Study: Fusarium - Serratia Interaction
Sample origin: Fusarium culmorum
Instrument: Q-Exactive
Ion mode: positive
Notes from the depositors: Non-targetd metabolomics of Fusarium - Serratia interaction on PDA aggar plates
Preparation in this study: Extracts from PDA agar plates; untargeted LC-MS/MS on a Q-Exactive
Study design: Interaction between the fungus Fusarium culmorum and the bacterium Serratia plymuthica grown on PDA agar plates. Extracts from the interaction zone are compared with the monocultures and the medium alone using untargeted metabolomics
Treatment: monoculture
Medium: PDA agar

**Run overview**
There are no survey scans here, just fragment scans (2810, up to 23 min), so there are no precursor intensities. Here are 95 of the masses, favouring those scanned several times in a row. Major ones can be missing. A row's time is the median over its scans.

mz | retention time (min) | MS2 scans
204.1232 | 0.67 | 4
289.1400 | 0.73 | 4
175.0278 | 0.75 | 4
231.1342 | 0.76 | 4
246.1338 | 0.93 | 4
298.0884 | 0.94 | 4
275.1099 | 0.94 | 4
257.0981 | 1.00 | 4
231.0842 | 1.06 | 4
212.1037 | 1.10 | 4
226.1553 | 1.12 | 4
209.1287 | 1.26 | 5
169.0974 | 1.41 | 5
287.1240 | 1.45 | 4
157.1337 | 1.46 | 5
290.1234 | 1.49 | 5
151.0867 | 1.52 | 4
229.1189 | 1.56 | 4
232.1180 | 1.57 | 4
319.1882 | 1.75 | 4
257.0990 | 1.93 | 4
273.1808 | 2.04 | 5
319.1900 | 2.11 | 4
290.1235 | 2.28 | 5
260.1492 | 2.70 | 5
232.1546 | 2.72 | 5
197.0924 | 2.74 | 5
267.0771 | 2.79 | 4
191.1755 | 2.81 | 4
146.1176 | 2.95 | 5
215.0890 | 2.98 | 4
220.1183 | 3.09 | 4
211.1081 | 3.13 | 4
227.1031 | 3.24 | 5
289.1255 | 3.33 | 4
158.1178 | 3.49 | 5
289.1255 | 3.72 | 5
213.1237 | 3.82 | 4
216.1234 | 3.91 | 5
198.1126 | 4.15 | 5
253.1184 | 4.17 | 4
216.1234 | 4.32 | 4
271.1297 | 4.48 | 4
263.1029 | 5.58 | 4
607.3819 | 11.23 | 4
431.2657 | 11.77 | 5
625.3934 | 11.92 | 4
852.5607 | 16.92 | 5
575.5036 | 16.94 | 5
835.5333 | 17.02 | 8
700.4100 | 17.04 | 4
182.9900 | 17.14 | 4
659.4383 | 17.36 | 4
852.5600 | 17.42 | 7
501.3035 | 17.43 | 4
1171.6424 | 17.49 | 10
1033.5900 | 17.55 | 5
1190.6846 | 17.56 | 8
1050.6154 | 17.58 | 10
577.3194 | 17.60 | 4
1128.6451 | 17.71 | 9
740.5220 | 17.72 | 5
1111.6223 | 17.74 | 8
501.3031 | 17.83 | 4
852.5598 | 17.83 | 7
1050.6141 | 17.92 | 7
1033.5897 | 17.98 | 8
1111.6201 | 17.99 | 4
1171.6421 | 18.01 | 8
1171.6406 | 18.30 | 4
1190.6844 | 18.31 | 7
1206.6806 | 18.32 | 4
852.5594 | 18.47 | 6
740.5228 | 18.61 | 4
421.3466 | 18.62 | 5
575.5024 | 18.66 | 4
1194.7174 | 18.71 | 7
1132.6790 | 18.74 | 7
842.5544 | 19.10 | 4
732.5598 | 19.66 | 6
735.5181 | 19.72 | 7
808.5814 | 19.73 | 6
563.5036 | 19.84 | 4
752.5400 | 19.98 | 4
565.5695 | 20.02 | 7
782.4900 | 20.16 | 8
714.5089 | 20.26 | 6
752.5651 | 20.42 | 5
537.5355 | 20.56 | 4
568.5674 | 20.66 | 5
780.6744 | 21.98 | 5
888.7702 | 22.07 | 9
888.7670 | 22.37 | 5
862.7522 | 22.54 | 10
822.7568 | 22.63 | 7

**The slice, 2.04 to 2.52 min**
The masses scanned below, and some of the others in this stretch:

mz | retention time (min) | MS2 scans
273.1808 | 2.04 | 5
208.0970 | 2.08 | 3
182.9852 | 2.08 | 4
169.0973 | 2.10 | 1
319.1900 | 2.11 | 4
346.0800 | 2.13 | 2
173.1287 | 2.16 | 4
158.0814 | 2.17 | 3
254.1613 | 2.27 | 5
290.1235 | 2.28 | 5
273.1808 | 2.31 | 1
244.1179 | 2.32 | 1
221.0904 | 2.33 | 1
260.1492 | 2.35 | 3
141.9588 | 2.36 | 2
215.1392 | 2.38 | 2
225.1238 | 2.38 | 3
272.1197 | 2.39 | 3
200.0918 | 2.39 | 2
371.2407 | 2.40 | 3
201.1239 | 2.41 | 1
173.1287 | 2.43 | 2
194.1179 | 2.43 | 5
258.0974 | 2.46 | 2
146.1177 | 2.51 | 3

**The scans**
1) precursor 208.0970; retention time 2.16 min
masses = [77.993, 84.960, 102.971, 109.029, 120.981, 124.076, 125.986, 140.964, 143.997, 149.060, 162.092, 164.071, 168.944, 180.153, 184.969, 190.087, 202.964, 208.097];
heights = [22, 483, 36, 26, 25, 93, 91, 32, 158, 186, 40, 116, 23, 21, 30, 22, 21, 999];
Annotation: The ion is C11H14NO3+. A better scan would help confirm this.

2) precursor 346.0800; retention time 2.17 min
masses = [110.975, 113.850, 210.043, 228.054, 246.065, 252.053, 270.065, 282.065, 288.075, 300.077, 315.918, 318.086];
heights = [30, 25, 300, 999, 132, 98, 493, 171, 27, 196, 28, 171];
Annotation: Mass differences fit CO to 318.086, CH2O2 + H2O to 282.065. Formula candidates: C12H17N3O7P+, score 0.46; C10H20NO10S+, score 0.30; C13H17ClN3O6+, score 0.20.

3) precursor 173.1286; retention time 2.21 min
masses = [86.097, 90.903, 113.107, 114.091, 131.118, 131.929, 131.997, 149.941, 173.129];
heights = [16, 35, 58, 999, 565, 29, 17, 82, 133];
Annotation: [M+H]+ of C8H16N2O2, probably N-(4-acetamidobutyl)acetamide, CC(=O)NCCCCNC(C)=O. Likely class: Carboxylic acids and derivatives.
Possible structures for C8H16N2O2 [M+H]+ (probability): N-(4-acetamidobutyl)acetamide, CC(=O)NCCCCNC(C)=O: 76%; not listed: 24%
Assigned peaks: 113.107: C6H13N2+ (C2H4O2 lost); 114.091: C6H12NO+ (C2H5NO lost); 131.118: C6H15N2O+ (C2H2O lost); 173.129: C8H17N2O2+ (precursor)

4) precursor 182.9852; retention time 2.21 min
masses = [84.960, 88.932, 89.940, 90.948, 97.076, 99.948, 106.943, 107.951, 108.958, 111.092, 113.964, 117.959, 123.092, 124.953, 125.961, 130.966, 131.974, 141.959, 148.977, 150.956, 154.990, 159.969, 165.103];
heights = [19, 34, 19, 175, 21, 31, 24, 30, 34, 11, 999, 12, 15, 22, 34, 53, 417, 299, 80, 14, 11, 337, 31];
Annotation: Reads as inorganic or metal-containing ion.

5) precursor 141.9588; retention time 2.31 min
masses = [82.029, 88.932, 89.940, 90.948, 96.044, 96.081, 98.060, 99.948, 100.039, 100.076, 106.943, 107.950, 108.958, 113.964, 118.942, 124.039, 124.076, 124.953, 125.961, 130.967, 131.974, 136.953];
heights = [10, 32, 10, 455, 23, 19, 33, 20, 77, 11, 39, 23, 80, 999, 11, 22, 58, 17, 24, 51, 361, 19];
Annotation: Reads as inorganic or metal-containing ion.

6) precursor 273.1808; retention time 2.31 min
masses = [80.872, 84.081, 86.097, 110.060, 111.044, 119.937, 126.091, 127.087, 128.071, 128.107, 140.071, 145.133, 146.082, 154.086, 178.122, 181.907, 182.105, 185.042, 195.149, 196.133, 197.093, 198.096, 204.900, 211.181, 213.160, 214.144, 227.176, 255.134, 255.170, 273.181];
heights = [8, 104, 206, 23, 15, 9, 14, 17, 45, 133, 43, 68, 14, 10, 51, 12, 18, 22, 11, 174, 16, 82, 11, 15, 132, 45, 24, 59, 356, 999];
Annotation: Ion C13H25N2O4+, likely [M+H]+ of C13H24N2O4; structure open.
Possible structures for C13H24N2O4 [M+H]+ (probability): CC(=O)NCCCCCNC(=O)CCCCC(=O)O (in silico): 19%; not listed: 81%
Assigned peaks: 84.081: C5H10N+; 86.097: C5H12N+; 110.060: C6H8NO+; 111.044: C6H7O2+; 127.087: C6H11N2O+; 128.071: C6H10NO2+; 128.107: C7H14NO+; 140.071: C7H10NO2+; 145.133: C7H17N2O+; 178.122: C11H16NO+; 196.133: C11H18NO2+ (C2H7NO2 lost); 211.181: C12H23N2O+ (CH2O3 lost); 213.160: C11H21N2O2+ (C2H4O2 lost); 214.144: C11H20NO3+ (C2H5NO lost); 227.176: C12H23N2O2+ (CH2O2 lost); 255.170: C13H23N2O3+ (H2O lost); 273.181: C13H25N2O4+ (precursor)

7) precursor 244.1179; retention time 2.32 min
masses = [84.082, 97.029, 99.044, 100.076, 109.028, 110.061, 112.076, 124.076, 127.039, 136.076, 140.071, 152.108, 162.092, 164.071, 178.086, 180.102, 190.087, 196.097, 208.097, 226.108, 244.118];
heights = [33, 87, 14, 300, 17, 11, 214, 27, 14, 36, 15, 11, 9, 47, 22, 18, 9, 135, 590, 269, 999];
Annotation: The ion is C11H18NO5+. Likely class: Organooxygen compounds.
Possible structures for C11H19NO6 [M+H-H2O]+ (probability): O=C1CCCCN1CC1(O)OC(CO)C(O)C1O (in silico): 9%; O=C1CCCCN1CC1(O)OCC(O)C(O)C1O (in silico): 4%; not listed: 87%
Assigned peaks: 84.082: C5H10N+; 97.029: C5H5O2+; 100.076: C5H10NO+; 112.076: C6H10NO+; 124.076: C7H10NO+; 136.076: C8H10NO+; 164.071: C9H10NO2+; 196.097: C10H14NO3+ (CH4O2 lost); 208.097: C11H14NO3+ (2 H2O lost); 226.108: C11H16NO4+ (H2O lost); 244.118: C11H18NO5+ (precursor)

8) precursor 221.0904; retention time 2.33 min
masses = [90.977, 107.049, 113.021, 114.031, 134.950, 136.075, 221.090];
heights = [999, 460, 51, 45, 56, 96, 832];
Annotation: Best ion formula, uncertain: C9H14N2NaO3+. This ion alone may not settle the call.

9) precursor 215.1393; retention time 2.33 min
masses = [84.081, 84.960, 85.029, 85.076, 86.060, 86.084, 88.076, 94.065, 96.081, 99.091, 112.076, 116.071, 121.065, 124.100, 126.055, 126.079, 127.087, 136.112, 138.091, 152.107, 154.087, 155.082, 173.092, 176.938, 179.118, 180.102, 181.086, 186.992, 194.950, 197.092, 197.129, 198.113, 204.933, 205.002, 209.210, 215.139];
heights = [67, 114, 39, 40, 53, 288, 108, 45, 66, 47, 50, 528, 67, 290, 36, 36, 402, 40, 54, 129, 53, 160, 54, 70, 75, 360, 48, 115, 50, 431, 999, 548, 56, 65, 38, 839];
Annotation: Ion C10H19N2O3+, likely [M+H]+ of C10H18N2O3; structure open.
Assigned peaks: 84.081: C5H10N+; 85.076: C4H9N2+; 86.060: C4H8NO+; 88.076: C4H10NO+; 94.065: C6H8N+; 96.081: C6H10N+; 99.091: C5H11N2+; 112.076: C6H10NO+; 116.071: C5H10NO2+ (C5H9NO lost); 121.065: C8H9O+; 127.087: C6H11N2O+ (C4H8O2 lost); 136.112: C9H14N+ (CH5NO3 lost); 138.091: C8H12NO+ (C2H7NO2 lost); 152.107: C9H14NO+ (CH5NO2 lost); 154.087: C8H12NO2+ (C2H7NO lost); 155.082: C7H11N2O2+ (C3H8O lost); 173.092: C7H13N2O3+ (C3H6 lost); 179.118: C10H15N2O+ (2 H2O lost); 180.102: C10H14NO2+ (H2O + NH3 lost); 197.129: C10H17N2O2+ (H2O lost); 198.113: C10H16NO3+ (NH3 lost); 215.139: C10H19N2O3+ (precursor)

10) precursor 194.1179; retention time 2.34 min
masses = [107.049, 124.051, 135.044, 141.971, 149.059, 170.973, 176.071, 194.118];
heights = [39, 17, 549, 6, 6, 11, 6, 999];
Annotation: The ion is C11H16NO2+.
Assigned peaks: 107.049: C7H7O+ (C4H9NO lost); 135.044: C8H7O2+ (C3H9N lost); 194.118: C11H16NO2+ (precursor)

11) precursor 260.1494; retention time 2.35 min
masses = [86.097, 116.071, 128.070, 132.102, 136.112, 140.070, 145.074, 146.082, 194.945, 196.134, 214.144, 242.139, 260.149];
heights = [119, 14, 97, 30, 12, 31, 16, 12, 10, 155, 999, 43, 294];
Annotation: Ion C12H22NO5+, likely [M+H]+ of C12H21NO5; structure open. Likely class: Carboxylic acids and derivatives.
Assigned peaks: 86.097: C5H12N+; 128.070: C6H10NO2+; 196.134: C11H18NO2+ (CH2O2 + H2O lost); 214.144: C11H20NO3+ (CH2O2 lost); 242.139: C12H20NO4+ (H2O lost); 260.149: C12H22NO5+ (precursor)

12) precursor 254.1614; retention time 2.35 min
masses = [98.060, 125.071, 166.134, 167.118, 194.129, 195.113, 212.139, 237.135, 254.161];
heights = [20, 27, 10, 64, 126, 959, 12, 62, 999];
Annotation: The ion is C11H20N5O2+. Likely class: Carboxylic acids and derivatives.
Assigned peaks: 167.118: C9H15N2O+ (C2H5N3O lost); 194.129: C10H16N3O+ (CH4N2O lost); 195.113: C10H15N2O2+ (CH5N3 lost); 237.135: C11H17N4O2+ (NH3 lost); 254.161: C11H20N5O2+ (precursor)

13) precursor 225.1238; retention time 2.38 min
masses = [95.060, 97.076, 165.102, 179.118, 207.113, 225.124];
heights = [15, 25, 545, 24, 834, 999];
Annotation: Ion C11H17N2O3+, likely [M+H]+ of C11H16N2O3; structure open.
Assigned peaks: 165.102: C9H13N2O+ (C2H4O2 lost); 207.113: C11H15N2O2+ (H2O lost); 225.124: C11H17N2O3+ (precursor)

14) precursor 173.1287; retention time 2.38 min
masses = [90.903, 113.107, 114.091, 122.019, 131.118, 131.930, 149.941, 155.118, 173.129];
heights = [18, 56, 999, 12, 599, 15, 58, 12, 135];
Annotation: The ion is C8H17N2O2+. Likely class: Carboxylic acids and derivatives.
Assigned peaks: 113.107: C6H13N2+ (C2H4O2 lost); 114.091: C6H12NO+ (C2H5NO lost); 131.118: C6H15N2O+ (C2H2O lost); 173.129: C8H17N2O2+ (precursor)

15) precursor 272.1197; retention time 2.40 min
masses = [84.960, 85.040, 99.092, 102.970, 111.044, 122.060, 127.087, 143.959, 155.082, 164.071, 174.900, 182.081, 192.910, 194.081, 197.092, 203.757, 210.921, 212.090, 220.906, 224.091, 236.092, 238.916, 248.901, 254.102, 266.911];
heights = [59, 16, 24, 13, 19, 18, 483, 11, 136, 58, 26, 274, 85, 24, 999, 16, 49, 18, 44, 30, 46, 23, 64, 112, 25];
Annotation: No confident match or formula.

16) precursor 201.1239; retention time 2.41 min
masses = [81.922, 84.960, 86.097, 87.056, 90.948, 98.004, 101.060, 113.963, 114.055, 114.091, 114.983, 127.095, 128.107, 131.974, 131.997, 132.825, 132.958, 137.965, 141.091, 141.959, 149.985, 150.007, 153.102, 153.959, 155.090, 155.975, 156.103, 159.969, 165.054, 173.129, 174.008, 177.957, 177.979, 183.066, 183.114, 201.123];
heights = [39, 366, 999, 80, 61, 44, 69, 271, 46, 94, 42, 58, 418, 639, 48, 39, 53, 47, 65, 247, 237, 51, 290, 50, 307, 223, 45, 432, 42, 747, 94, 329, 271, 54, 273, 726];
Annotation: Best ion formula, uncertain: C9H17N2O3+. A better scan would help confirm this.

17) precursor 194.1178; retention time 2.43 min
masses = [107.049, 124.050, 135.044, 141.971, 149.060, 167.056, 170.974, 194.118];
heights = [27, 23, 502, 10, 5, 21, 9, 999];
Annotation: The ion is C11H16NO2+.
Assigned peaks: 107.049: C7H7O+ (C4H9NO lost); 135.044: C8H7O2+ (C3H9N lost); 194.118: C11H16NO2+ (precursor)

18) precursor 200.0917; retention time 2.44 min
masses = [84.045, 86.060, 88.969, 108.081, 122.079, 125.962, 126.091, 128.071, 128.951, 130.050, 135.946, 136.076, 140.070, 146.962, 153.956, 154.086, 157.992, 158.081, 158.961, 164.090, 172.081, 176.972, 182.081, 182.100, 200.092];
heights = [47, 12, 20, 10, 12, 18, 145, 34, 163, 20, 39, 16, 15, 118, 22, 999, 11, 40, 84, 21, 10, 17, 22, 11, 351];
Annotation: Best ion formula, uncertain: C9H14NO4+. Likely class: Carboxylic acids and derivatives.
Assigned peaks: 84.045: C4H6NO+; 126.091: C7H12NO+ (C2H2O3 lost); 154.086: C8H12NO2+ (CH2O2 lost); 158.081: C7H12NO3+ (C2H2O lost); 200.092: C9H14NO4+ (precursor)

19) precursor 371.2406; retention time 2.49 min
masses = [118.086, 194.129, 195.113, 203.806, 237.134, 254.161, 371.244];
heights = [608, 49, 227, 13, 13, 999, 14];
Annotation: Small ions: 118.086 C5H12NO2+.

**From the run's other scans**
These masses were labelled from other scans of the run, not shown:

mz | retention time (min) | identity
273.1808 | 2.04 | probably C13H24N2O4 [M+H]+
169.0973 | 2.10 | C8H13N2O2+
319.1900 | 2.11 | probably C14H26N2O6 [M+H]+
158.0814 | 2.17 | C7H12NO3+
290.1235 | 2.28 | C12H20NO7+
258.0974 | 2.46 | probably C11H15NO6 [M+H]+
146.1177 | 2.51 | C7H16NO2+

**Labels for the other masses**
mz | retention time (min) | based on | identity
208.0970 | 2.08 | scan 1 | probably C11H14NO3+
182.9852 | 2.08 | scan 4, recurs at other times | probably an inorganic or metal-containing ion (perhaps background, or a peak's tail)
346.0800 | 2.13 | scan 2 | unlabelled
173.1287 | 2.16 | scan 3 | likely N-(4-acetamidobutyl)acetamide, C8H16N2O2 [M+H]+
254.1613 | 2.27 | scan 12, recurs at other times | C11H20N5O2+ (perhaps background, or a peak's tail)
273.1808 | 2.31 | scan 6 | probably C13H24N2O4 [M+H]+
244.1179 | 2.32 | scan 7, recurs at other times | C11H18NO5+ (perhaps background, or a peak's tail)
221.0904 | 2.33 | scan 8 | tentatively C9H14N2NaO3+
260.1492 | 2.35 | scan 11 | probably C12H21NO5 [M+H]+
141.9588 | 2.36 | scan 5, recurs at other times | probably an inorganic or metal-containing ion (perhaps background, or a peak's tail)
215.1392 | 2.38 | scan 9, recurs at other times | probably C10H18N2O3 [M+H]+ (perhaps background, or a peak's tail)
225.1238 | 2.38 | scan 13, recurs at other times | probably C11H16N2O3 [M+H]+ (perhaps background, or a peak's tail)
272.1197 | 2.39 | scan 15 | unlabelled
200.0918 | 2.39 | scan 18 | tentatively C9H14NO4+
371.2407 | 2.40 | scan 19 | unlabelled
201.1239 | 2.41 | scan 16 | tentatively C9H17N2O3+
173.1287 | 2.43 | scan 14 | C8H17N2O2+
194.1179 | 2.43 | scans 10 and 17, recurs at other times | C11H16NO2+ (perhaps background, or a peak's tail)